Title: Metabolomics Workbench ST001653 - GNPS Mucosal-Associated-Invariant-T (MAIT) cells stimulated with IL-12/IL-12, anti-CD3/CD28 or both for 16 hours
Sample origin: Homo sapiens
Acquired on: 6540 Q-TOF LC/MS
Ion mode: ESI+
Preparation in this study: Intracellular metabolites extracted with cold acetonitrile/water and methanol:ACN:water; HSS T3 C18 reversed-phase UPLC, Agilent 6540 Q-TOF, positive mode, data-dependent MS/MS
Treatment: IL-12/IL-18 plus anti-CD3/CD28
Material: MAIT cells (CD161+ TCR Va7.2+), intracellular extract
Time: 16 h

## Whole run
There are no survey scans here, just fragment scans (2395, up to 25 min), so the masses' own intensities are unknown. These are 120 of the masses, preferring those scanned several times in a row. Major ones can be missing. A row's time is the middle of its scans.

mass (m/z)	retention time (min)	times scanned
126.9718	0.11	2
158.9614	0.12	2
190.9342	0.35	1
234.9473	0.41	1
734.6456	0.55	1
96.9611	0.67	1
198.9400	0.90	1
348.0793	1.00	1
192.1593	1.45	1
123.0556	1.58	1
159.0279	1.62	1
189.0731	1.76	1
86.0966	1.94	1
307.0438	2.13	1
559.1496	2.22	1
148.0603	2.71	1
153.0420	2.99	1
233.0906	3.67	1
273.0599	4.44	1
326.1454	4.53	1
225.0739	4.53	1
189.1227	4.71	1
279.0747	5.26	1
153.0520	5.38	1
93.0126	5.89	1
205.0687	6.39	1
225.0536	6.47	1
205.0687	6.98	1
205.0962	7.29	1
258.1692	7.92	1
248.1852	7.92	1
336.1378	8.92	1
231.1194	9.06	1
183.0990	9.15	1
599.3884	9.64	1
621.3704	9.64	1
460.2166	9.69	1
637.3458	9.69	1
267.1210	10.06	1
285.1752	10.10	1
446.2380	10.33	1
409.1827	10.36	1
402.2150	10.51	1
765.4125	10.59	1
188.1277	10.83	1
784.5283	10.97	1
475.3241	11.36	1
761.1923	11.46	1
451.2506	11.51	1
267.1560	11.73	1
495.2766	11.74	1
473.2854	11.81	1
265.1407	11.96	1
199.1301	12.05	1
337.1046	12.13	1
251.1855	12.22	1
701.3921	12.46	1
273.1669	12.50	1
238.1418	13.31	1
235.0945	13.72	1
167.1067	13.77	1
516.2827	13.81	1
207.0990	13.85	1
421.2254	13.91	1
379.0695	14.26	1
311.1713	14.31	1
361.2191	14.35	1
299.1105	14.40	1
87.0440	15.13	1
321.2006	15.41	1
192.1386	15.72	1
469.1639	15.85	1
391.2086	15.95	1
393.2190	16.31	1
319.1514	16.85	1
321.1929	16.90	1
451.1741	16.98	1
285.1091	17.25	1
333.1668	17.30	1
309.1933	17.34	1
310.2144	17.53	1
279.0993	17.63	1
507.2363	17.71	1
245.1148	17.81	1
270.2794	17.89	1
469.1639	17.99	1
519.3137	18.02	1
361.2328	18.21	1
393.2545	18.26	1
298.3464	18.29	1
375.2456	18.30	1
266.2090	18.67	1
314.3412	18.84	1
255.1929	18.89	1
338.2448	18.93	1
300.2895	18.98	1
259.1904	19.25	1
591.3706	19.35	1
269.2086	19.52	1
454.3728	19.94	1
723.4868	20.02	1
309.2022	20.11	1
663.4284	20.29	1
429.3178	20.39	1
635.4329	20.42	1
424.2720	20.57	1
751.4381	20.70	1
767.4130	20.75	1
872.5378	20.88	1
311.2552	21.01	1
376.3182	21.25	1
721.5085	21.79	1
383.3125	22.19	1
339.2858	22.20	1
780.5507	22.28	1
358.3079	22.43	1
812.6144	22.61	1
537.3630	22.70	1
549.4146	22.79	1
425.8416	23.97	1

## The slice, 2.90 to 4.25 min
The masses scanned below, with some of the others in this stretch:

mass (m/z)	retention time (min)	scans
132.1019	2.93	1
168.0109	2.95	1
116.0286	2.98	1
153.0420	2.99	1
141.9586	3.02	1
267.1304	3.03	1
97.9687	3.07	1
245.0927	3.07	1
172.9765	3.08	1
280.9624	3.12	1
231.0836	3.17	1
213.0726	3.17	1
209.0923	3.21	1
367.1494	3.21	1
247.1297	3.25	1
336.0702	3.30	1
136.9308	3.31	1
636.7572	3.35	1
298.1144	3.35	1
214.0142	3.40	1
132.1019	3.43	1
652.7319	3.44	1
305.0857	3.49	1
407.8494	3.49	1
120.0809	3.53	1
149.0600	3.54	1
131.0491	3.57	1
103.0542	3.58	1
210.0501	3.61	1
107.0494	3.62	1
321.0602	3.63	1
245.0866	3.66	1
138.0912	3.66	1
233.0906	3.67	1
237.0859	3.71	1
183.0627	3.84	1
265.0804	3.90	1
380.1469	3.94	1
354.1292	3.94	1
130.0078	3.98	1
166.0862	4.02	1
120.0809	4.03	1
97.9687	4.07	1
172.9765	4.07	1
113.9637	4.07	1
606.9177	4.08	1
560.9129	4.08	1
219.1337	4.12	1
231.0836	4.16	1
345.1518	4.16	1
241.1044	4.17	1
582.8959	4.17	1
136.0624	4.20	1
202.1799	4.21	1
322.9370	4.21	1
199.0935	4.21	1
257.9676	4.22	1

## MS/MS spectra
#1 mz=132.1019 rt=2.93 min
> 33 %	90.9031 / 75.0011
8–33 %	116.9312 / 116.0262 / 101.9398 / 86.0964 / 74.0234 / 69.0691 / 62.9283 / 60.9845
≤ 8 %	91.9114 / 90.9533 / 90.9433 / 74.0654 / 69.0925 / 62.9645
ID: Ion C6H14NO2+, likely [M+H]+ of C6H13NO2; structure open. Some main peaks are unassigned, so the spectrum may be mixed.

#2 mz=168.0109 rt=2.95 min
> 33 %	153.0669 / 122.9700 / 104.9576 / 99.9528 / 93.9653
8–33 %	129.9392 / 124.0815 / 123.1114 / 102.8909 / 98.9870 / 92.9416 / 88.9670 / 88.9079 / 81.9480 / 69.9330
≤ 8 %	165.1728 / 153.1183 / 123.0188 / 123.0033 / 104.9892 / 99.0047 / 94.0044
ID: Likely inorganic or metal-containing ion.

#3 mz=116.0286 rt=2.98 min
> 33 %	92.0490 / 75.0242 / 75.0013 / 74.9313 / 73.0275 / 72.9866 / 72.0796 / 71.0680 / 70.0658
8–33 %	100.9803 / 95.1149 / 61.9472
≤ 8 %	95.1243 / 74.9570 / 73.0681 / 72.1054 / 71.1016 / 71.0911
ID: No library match. No formula scored well.

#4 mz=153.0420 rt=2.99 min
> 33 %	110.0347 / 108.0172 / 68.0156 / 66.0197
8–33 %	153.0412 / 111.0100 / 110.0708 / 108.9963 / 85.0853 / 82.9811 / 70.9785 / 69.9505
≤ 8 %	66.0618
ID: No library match. No formula scored well. Fragments with one fitting formula: 110.0347 C4H4N3O+.

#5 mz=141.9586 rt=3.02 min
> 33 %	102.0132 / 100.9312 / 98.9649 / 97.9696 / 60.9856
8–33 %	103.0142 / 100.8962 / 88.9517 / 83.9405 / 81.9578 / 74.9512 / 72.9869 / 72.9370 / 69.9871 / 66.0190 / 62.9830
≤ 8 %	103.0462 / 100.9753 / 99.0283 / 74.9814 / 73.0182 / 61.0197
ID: Likely inorganic or metal-containing ion.

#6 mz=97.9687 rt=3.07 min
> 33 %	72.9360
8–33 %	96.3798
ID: Likely inorganic or metal-containing ion. This scan alone may not settle the call.

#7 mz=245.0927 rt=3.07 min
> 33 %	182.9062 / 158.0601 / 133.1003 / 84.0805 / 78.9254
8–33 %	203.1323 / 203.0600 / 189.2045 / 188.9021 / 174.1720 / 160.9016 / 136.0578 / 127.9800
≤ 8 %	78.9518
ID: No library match. Ranked ion formulas (unconfirmed): C13H13N2O3+, score 0.27. Fragments with one fitting formula: 133.1003 C10H13+.

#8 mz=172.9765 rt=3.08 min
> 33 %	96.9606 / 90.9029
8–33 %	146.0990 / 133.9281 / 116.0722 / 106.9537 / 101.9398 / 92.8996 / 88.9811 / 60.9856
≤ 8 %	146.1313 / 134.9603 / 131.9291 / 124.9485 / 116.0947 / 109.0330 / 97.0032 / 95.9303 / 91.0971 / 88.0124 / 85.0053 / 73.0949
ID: Likely inorganic or metal-containing ion. This scan alone may not settle the call.

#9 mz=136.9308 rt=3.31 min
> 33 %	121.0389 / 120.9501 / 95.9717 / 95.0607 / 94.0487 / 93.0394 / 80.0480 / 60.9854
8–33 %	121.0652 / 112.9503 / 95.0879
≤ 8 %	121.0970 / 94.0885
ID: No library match. No formula scored well.

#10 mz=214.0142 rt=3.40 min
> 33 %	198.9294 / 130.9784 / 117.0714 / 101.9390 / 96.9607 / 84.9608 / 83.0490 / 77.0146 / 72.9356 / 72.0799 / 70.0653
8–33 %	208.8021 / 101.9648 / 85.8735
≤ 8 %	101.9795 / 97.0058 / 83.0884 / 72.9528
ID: The ion is C5H10Cl2N3O2+.
Peak formulas, by exact mass:
  70.0653 C4H8N+
  72.0799 C4H10N+
  77.0146 C3H6Cl+
  84.9608 CH3Cl2+
  96.9607 C2H3Cl2+
Possible structures for C5H9Cl2N3O2 [M+H]+ (probability):
  Carmustine, O=NN(CCCl)C(=O)NCCCl: 0.16
  other: 0.84

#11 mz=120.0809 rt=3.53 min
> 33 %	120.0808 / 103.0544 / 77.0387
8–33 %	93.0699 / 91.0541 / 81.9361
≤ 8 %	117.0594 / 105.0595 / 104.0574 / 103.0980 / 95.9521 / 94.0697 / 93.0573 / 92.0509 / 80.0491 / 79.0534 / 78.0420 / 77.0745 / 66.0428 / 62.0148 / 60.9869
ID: The ion is C8H10N+.
Peak formulas, by exact mass:
  77.0387 C6H5+ (C2H5N lost)
  91.0541 C7H7+ (CH3N lost)
  93.0699 C7H9+ (HCN lost)
  103.0544 C8H7+ (NH3 lost)
  120.0808 C8H10N+ precursor

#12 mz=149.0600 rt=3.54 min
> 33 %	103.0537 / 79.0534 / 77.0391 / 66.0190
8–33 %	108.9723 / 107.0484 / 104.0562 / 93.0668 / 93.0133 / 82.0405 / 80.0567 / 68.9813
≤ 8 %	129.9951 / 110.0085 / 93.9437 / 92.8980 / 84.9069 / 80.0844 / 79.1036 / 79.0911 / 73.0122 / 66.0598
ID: Ion C9H9O2+, likely [M+H]+ of C9H8O2; structure open.
Peak formulas, by exact mass:
  77.0391 C6H5+ (C3H4O2 lost)
  79.0534 C6H7+ (C3H2O2 lost)
  103.0537 C8H7+ (CH2O2 lost)
  107.0484 C7H7O+ (C2H2O lost)
Possible structures for C9H8O2 [M+H]+ (probability):
  Cinnamic acid, O=C(O)C=Cc1ccccc1: 0.18
  3-Isochromanone, O=C1Cc2ccccc2CO1: 0.04
  other: 0.78

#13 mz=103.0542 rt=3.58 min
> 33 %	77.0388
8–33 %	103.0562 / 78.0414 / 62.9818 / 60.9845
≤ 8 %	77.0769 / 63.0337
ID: The ion is C8H7+.
Peak formulas, by exact mass:
  77.0388 C6H5+ (C2H2 lost)

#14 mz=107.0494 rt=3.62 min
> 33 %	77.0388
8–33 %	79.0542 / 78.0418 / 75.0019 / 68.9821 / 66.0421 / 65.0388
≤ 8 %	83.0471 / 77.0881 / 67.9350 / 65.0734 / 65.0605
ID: The ion is C7H7O+.
Peak formulas, by exact mass:
  65.0388 C5H5+ (C2H2O lost)
  77.0388 C6H5+ (CH2O lost)
  79.0542 C6H7+ (CO lost)

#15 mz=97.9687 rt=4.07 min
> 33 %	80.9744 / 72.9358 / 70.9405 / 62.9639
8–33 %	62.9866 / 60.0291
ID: Likely inorganic or metal-containing ion.

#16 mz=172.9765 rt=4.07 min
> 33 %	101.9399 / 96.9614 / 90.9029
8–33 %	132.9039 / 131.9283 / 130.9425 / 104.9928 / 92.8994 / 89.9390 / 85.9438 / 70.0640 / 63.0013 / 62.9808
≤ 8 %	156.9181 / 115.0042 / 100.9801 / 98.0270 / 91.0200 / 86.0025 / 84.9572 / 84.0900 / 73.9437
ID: Likely inorganic or metal-containing ion.

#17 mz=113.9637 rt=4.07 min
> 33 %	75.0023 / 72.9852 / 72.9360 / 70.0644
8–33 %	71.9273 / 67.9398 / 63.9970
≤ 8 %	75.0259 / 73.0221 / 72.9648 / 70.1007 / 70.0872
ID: Likely inorganic or metal-containing ion. This scan alone may not settle the call.

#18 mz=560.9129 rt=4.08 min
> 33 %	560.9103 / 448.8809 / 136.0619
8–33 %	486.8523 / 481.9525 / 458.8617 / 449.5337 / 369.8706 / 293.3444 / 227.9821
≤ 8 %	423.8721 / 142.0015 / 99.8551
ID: Likely inorganic or metal-containing ion.

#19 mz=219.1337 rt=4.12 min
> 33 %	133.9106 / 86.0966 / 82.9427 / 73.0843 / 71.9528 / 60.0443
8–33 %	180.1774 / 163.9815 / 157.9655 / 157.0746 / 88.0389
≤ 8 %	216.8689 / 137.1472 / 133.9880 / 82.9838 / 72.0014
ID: Ion C9H19N2O4+, likely [M+H]+ of C9H18N2O4; structure open. Some main peaks are unassigned, so the spectrum may be mixed.

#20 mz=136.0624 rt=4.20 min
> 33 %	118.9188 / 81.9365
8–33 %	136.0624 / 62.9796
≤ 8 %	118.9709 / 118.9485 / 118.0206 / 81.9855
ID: Best ion formula, uncertain: C5H6N5+. This scan alone may not settle the call. Some main peaks are unassigned, so the spectrum may be mixed.

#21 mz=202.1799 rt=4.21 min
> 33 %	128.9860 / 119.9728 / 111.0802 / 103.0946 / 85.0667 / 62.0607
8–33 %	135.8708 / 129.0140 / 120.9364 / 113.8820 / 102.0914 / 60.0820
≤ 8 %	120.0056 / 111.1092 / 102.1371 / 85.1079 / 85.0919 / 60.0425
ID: [M+H]+ of C11H23NO2; best candidate, uncertain: 4-Hydroxy-1-(2-hydroxyethyl)-2,2,6,6-tetramethylpiperidine, CC1(C)CC(O)CC(C)(C)N1CCO. Some main peaks are unassigned, so the spectrum may be mixed.

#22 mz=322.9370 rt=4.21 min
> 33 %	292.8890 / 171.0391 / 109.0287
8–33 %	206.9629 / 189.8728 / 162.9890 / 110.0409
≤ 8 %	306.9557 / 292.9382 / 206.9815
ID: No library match. No formula scored well. Fragments with one fitting formula: 109.0287 C6H5O2+.

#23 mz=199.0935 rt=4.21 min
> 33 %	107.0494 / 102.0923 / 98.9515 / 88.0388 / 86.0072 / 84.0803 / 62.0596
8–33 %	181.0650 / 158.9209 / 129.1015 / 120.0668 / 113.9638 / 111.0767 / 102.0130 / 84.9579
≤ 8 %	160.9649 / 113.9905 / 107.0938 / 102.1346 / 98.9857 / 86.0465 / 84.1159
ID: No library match. No formula scored well. Fragments with one fitting formula: 62.0596 C2H8NO+.

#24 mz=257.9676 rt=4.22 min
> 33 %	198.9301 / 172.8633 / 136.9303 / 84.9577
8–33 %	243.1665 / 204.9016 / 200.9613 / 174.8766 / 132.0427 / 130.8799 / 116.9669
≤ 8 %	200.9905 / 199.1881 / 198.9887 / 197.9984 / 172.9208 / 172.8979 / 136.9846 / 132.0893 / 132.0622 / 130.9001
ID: Likely inorganic or metal-containing ion.

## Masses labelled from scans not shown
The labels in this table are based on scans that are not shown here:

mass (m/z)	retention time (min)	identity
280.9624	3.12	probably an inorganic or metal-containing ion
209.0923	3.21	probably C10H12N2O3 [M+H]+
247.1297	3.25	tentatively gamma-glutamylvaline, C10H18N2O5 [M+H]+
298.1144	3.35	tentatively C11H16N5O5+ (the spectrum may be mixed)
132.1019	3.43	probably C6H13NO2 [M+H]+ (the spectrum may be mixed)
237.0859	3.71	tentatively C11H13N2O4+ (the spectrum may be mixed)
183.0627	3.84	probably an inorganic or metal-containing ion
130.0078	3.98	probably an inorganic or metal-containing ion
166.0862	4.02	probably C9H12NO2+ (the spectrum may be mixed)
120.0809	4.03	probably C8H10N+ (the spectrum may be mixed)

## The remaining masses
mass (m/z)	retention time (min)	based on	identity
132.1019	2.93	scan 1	probably C6H13NO2 [M+H]+ (the spectrum may be mixed)
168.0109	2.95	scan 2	probably an inorganic or metal-containing ion
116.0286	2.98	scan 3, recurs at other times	unassigned (perhaps background, or a peak's tail)
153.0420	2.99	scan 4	unassigned
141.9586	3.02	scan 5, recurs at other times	probably an inorganic or metal-containing ion (perhaps background, or a peak's tail)
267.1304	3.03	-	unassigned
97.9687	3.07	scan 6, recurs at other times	probably an inorganic or metal-containing ion (perhaps background, or a peak's tail)
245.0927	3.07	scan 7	unassigned
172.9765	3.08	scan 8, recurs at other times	probably an inorganic or metal-containing ion (perhaps background, or a peak's tail)
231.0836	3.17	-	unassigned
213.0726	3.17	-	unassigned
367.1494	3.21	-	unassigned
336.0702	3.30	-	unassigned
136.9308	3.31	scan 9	unassigned
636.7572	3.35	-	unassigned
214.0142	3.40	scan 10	C5H10Cl2N3O2+
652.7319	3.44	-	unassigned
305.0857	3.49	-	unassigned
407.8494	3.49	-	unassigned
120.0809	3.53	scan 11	C8H10N+
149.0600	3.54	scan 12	probably C9H8O2 [M+H]+
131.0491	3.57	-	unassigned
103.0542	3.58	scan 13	C8H7+
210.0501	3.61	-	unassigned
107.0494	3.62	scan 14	C7H7O+
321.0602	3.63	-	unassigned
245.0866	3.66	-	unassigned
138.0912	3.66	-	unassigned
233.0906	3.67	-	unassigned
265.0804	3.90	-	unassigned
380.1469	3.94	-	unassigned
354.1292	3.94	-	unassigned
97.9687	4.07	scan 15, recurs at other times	probably an inorganic or metal-containing ion (perhaps background, or a peak's tail)
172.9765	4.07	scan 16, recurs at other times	probably an inorganic or metal-containing ion (perhaps background, or a peak's tail)
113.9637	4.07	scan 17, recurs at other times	probably an inorganic or metal-containing ion (perhaps background, or a peak's tail)
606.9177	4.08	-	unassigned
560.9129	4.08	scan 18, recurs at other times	probably an inorganic or metal-containing ion (perhaps background, or a peak's tail)
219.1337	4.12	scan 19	probably C9H18N2O4 [M+H]+ (the spectrum may be mixed)
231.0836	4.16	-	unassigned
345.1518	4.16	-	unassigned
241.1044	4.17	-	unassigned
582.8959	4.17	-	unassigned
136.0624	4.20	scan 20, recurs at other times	tentatively C5H6N5+ (the spectrum may be mixed) (perhaps background, or a peak's tail)
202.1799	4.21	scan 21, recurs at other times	tentatively 4-Hydroxy-1-(2-hydroxyethyl)-2,2,6,6-tetramethylpiperidine, C11H23NO2 [M+H]+ (the spectrum may be mixed), usually a lab contaminant (perhaps background, or a peak's tail)
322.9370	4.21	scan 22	unassigned
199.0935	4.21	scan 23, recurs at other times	unassigned (perhaps background, or a peak's tail)
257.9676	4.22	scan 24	probably an inorganic or metal-containing ion